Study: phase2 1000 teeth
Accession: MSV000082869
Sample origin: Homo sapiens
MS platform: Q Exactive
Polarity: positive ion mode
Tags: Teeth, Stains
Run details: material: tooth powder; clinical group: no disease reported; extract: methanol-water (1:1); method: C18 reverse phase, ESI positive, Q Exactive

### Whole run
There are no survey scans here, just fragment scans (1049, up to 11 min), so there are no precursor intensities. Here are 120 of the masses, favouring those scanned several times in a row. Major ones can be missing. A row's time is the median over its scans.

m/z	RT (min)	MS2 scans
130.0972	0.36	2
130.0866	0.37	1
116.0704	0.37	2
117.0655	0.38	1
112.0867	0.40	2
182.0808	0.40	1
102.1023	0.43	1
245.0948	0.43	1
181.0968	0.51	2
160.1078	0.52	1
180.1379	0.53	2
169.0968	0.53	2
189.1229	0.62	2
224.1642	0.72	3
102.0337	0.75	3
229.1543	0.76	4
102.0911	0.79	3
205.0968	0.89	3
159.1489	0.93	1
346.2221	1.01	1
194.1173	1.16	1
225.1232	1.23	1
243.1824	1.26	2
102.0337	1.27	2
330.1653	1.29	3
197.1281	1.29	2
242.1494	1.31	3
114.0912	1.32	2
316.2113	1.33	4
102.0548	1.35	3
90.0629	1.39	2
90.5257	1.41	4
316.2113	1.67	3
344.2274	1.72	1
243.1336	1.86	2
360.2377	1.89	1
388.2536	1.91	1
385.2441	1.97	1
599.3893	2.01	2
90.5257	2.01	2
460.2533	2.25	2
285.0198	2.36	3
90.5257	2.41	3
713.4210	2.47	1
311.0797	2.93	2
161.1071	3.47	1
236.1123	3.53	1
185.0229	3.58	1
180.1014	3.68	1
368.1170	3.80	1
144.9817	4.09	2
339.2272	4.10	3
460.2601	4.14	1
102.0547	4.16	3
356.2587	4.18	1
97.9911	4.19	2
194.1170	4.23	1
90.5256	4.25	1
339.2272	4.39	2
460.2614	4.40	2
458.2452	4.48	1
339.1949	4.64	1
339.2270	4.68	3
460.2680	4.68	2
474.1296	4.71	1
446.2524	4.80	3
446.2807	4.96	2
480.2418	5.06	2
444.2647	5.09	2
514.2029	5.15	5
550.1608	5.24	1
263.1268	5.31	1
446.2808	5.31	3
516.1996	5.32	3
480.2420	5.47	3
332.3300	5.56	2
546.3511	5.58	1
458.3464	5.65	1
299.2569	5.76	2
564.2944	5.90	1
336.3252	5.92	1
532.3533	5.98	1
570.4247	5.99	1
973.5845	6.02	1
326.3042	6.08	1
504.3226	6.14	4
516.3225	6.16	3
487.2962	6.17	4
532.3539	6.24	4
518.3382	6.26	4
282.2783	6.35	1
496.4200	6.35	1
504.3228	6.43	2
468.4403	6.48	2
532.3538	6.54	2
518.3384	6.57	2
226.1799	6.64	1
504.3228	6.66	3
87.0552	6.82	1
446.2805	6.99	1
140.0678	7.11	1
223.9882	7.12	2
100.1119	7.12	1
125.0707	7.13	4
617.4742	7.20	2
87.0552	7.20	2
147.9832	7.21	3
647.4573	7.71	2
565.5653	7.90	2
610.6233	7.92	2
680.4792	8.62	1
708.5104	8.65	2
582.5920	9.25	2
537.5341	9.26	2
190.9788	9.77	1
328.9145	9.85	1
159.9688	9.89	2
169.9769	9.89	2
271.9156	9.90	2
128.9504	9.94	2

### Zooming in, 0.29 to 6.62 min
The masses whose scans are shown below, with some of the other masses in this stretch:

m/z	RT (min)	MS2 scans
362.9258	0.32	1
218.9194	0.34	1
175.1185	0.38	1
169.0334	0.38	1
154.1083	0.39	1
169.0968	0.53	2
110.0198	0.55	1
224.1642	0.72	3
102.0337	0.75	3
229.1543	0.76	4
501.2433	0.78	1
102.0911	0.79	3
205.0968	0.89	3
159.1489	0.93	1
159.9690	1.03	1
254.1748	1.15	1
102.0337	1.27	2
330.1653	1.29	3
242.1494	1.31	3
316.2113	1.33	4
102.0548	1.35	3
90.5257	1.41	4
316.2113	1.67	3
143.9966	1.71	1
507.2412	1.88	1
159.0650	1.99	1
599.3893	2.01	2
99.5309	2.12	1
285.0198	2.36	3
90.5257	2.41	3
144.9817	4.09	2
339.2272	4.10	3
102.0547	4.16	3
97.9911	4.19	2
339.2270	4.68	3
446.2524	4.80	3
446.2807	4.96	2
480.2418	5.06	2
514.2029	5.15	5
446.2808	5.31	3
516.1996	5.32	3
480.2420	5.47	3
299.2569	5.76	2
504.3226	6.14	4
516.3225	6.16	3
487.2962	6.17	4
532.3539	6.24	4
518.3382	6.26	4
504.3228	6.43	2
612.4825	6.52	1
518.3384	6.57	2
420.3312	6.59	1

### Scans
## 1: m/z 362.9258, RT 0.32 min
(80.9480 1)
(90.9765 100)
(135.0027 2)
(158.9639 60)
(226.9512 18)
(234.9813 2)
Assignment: Reads as salt cluster ion.

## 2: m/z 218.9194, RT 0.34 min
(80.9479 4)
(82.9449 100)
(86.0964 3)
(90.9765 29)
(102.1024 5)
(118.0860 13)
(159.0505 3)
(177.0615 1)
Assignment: Best ion formula, uncertain: C3HCl2F3NaO2+.
Peaks:
82.9449: CHCl2+ (loss of C2F3NaO2)
Chance of each structure for C3HCl2F3O2 [M+Na]+:
dichloromethyl 2,2,2-trifluoroacetate, O=C(OC(Cl)Cl)C(F)(F)F, p=0.36
none of these, p=0.64

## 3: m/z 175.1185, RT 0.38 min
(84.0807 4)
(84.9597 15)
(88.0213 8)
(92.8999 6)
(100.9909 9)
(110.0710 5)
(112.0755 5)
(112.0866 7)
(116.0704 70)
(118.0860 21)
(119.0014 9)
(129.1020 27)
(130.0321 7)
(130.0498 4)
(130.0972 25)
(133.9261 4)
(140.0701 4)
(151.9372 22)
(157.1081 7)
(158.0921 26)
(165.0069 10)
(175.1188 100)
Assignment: Tentatively Arginine, NC(N)=NCCCC(N)C(=O)O (C6H14N4O2, [M+H]+).
Peaks:
175.1188: precursor
158.0921: C6H12N3O2+ (loss of NH3)
157.1081: C6H13N4O+ (loss of H2O)
130.0972: C5H12N3O+ (loss of CH3NO)
118.0860: C5H12NO2+ (loss of CH3N3)
116.0704: C5H10NO2+ (loss of CH5N3)
112.0866: C5H10N3+ (loss of CH5NO2)
110.0710: C5H8N3+
84.0807: C5H10N+ (loss of CH5N3O2)
Chance of each structure for C6H14N4O2 [M+H]+:
Arginine, NC(N)=NCCCC(N)C(=O)O, p=0.59
2-amino-4-[carbamimidoyl(methyl)amino]butanoic acid, CN(CCC(N)C(=O)O)C(=N)N, p=0.04
none of these, p=0.37

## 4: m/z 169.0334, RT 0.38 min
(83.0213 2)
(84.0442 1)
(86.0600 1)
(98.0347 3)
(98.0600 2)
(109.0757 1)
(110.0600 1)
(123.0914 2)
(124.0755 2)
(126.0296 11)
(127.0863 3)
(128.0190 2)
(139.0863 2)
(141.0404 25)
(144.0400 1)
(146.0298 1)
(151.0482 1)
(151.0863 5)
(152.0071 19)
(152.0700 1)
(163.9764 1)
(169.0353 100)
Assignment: Tentatively Uric acid, O=c1[nH]c(=O)c2[nH]c(O)nc2[nH]1 or a related isomer (C5H4N4O3, [M+H]+).
Peaks:
169.0353: precursor
141.0404: C4H5N4O2+ (loss of CO)
126.0296: C4H4N3O2+ (loss of HNCO)
98.0347: C3H4N3O+ (loss of C2HNO2)
Chance of each structure for C5H4N4O3 [M+H]+:
Uric acid, O=c1[nH]c(=O)c2[nH]c(O)nc2[nH]1, p=0.21
none of these, p=0.79

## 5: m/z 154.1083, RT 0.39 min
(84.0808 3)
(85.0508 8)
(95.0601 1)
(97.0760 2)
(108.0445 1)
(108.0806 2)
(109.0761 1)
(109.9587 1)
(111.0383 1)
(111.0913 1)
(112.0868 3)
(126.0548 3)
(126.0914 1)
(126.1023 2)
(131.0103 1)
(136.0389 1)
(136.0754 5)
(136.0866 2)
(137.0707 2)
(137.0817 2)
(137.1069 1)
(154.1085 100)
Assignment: C6H12N5+; most likely C6H11N5 as [M+H]+. No structure assigned.

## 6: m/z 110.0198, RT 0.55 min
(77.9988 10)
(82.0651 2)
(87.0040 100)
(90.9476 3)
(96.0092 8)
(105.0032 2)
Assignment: Reads as inorganic or metal-containing ion.

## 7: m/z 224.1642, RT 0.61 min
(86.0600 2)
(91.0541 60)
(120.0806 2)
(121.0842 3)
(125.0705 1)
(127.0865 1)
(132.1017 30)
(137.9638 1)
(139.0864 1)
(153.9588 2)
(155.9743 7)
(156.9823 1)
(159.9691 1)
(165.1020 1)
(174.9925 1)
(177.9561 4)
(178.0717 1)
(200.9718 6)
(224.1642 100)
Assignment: Best ion formula, uncertain: C13H22NO2+. Likely class: Benzene and substituted derivatives.
Peaks:
224.1642: precursor
132.1017: C6H14NO2+ (loss of C7H8)
91.0541: C7H7+ (loss of C6H15NO2)
Chance of each structure for C13H22NO2 [M]+:
benzyl-ethyl-bis(2-hydroxyethyl)azanium, CC[N+](CCO)(CCO)Cc1ccccc1, p=0.11
benzyl-[2-(2-hydroxyethoxy)ethyl]-dimethylazanium, C[N+](C)(CCOCCO)Cc1ccccc1, p=0.10
C[N+](CCO)(CCCO)Cc1ccccc1 (in silico), p=0.05
none of these, p=0.74

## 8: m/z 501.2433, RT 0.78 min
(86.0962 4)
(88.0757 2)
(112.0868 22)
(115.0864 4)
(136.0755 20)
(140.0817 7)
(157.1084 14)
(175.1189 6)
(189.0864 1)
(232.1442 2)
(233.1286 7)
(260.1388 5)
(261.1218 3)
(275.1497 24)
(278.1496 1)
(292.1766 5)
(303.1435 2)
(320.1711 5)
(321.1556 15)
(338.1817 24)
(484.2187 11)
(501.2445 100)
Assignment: [M+H]+ of C24H32N6O6; probably Arg-Tyr-Tyr, NC(N)=NCCCC(N)C(=O)NC(Cc1ccc(O)cc1)C(=O)NC(Cc1ccc(O)cc1)C(=O)O or a near isomer. Likely class: Polypeptides.
Peaks:
501.2445: precursor
484.2187: C24H30N5O6+ (loss of NH3)
338.1817: C15H24N5O4+ (loss of C9H9NO2)
321.1556: C15H21N4O4+ (loss of C9H12N2O2)
320.1711: C15H22N5O3+ (loss of C9H11NO3)
303.1435: C15H19N4O3+ (loss of C9H14N2O3)
292.1766: C14H22N5O2+
278.1496: C14H20N3O3+
260.1388: C14H18N3O2+
233.1286: C13H17N2O2+
232.1442: C13H18N3O+
189.0864: C7H13N2O4+
175.1189: C6H15N4O2+
157.1084: C6H13N4O+
140.0817: C6H10N3O+
136.0755: C8H10NO+
115.0864: C5H11N2O+
112.0868: C5H10N3+
88.0757: C4H10NO+
86.0962: C5H12N+

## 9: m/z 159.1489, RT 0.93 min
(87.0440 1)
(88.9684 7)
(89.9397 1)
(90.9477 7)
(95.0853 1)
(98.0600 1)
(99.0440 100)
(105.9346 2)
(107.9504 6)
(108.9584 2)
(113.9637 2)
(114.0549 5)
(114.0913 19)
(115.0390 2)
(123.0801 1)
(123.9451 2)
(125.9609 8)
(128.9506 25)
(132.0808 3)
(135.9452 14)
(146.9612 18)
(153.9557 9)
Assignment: Best ion formula, uncertain: C8H19N2O+. Much of the strong signal is not assigned to this ion.

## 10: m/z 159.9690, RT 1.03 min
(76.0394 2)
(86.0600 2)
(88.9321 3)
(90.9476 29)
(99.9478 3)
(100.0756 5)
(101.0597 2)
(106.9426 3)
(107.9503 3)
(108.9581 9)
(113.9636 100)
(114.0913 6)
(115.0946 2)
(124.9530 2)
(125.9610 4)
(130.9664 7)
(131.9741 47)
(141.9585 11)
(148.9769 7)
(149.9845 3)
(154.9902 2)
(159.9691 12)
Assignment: Reads as inorganic or metal-containing ion.

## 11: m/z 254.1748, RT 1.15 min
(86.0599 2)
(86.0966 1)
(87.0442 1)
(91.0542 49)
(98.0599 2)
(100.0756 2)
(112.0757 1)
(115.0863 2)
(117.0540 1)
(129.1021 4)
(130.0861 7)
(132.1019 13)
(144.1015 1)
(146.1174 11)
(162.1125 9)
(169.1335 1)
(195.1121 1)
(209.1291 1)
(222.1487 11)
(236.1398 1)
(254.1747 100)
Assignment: C14H24NO3+; most likely C14H23NO3 as [M+H]+. No structure assigned. Likely class: Benzene and substituted derivatives.
Peaks:
254.1747: precursor
222.1487: C13H20NO2+ (loss of CH4O)
162.1125: C7H16NO3+ (loss of C7H8)
146.1174: C7H16NO2+ (loss of C7H8O)
132.1019: C6H14NO2+ (loss of C8H10O)
130.0861: C6H12NO2+ (loss of C8H12O)
91.0542: C7H7+ (loss of C7H17NO3)

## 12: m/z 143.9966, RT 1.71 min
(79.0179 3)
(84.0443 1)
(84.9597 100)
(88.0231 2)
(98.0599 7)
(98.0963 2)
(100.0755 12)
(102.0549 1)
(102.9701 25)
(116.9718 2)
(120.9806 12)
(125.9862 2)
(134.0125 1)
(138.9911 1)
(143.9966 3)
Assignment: Probably not a sample metabolite as such: calcium adduct ion, CaC3H6NO3+.

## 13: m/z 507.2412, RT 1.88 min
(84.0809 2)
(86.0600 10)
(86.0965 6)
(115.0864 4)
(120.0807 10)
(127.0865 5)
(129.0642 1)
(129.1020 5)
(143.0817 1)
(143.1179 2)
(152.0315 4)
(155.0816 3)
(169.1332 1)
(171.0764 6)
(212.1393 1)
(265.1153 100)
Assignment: C22H36N4NaO8+; most likely C11H18N2O4 as [2M+Na]+. No structure assigned. Another ion of the same compound would help confirm this.
Peaks:
265.1153: C11H18N2NaO4+
171.0764: C7H11N2O3+
129.1020: C6H13N2O+
127.0865: C6H11N2O+
120.0807: C8H10N+
86.0965: C5H12N+
86.0600: C4H8NO+

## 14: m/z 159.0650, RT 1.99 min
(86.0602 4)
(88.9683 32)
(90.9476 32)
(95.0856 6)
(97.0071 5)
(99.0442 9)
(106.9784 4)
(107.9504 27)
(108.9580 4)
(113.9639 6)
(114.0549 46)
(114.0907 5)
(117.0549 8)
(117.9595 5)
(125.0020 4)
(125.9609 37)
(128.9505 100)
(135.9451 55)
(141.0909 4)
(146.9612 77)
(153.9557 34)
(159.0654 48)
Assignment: Reads as inorganic or metal-containing ion.

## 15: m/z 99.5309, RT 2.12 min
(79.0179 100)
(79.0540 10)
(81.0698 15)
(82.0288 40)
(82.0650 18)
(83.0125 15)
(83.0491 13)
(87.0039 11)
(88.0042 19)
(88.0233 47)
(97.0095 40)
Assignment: No confident formula. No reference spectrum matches.

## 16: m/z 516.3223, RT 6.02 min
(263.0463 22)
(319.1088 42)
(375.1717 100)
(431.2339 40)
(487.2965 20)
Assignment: Best ion formula, uncertain: C32H42N3O3+. This scan alone may not settle the call.

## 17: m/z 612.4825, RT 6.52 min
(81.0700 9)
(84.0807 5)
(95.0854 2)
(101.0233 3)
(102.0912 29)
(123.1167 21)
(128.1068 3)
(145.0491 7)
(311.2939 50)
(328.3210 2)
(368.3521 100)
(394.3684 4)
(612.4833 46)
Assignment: Best ion formula, uncertain: C35H66NO7+.
Peaks:
612.4833: precursor
394.3684: C25H48NO2+
368.3521: C23H46NO2+
311.2939: C20H39O2+
145.0491: C6H9O4+
123.1167: C9H15+
102.0912: C5H12NO+
84.0807: C5H10N+
81.0700: C6H9+
Chance of each structure for C35H65NO7 [M+H]+:
CCCCCCCCCCCCCCCCCC(=O)OCCN1C(C)(C)CC(OC(=O)CCC(=O)OCCO)CC1(C)C (in silico), p=0.20
none of these, p=0.80

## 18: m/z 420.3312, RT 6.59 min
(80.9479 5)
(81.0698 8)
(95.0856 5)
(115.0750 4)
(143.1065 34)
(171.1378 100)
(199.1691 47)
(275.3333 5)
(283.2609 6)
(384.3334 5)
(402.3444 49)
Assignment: Fragments with one fitting formula: 171.1378 C10H19O2+, 143.1065 C8H15O2+, 81.0698 C6H9+. No confident formula. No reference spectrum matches.

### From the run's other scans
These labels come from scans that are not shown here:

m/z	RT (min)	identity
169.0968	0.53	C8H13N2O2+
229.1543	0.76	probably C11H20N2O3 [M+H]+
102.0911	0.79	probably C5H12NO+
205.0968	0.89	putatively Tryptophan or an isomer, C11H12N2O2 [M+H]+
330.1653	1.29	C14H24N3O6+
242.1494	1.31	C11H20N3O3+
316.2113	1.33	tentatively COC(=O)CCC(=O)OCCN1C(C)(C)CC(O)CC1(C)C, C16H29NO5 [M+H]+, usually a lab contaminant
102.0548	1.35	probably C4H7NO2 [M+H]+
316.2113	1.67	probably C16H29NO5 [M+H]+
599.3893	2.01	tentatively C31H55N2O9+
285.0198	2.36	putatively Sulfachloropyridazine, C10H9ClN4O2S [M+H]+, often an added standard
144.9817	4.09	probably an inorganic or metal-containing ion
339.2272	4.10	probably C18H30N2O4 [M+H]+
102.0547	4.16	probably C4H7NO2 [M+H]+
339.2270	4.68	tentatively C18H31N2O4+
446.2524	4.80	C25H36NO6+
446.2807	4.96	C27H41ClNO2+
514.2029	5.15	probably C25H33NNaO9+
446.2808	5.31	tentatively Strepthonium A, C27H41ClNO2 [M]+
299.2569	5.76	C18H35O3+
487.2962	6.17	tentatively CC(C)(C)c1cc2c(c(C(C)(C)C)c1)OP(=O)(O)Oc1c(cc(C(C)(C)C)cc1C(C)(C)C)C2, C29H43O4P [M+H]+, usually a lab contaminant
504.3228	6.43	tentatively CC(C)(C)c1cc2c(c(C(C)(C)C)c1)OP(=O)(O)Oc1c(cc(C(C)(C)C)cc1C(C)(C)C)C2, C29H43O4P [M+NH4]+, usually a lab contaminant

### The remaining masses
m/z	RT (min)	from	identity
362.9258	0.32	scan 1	probably a salt cluster ion
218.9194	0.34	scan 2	tentatively C3HCl2F3NaO2+
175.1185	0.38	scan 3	tentatively Arginine, C6H14N4O2 [M+H]+
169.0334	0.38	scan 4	tentatively Uric acid or an isomer, C5H4N4O3 [M+H]+
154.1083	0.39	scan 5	probably C6H11N5 [M+H]+
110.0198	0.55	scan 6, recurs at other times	probably an inorganic or metal-containing ion (perhaps background, or a peak's tail)
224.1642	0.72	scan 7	tentatively C13H22NO2+
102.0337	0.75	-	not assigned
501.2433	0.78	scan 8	likely Arg-Tyr-Tyr or an isomer, C24H32N6O6 [M+H]+
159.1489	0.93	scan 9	tentatively C8H19N2O+ (the spectrum may be mixed)
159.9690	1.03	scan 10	probably an inorganic or metal-containing ion
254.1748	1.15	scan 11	probably C14H23NO3 [M+H]+
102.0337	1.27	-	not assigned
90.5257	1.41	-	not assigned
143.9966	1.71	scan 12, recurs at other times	probably a calcium adduct ion (perhaps background, or a peak's tail)
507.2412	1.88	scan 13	probably C11H18N2O4 [2M+Na]+
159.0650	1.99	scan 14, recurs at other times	probably an inorganic or metal-containing ion (perhaps background, or a peak's tail)
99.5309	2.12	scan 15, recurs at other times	not assigned (perhaps background, or a peak's tail)
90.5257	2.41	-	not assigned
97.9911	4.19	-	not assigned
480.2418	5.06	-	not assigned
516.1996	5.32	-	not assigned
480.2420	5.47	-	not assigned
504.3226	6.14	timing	probably [M+NH4]+ of the molecule that gives 487.2962 (C29H43O4P), usually a lab contaminant
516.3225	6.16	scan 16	tentatively C32H42N3O3+
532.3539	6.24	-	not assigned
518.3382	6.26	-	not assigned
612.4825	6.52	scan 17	tentatively C35H66NO7+
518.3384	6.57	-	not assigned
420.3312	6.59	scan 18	not assigned

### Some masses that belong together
- At 6.17 min, 2 masses probably come from one molecule, tentatively CC(C)(C)c1cc2c(c(C(C)(C)C)c1)OP(=O)(O)Oc1c(cc(C(C)(C)C)cc1C(C)(C)C)C2 (C29H43O4P), usually a lab contaminant: 487.2962 [M+H]+ and 504.3226 [M+NH4]+.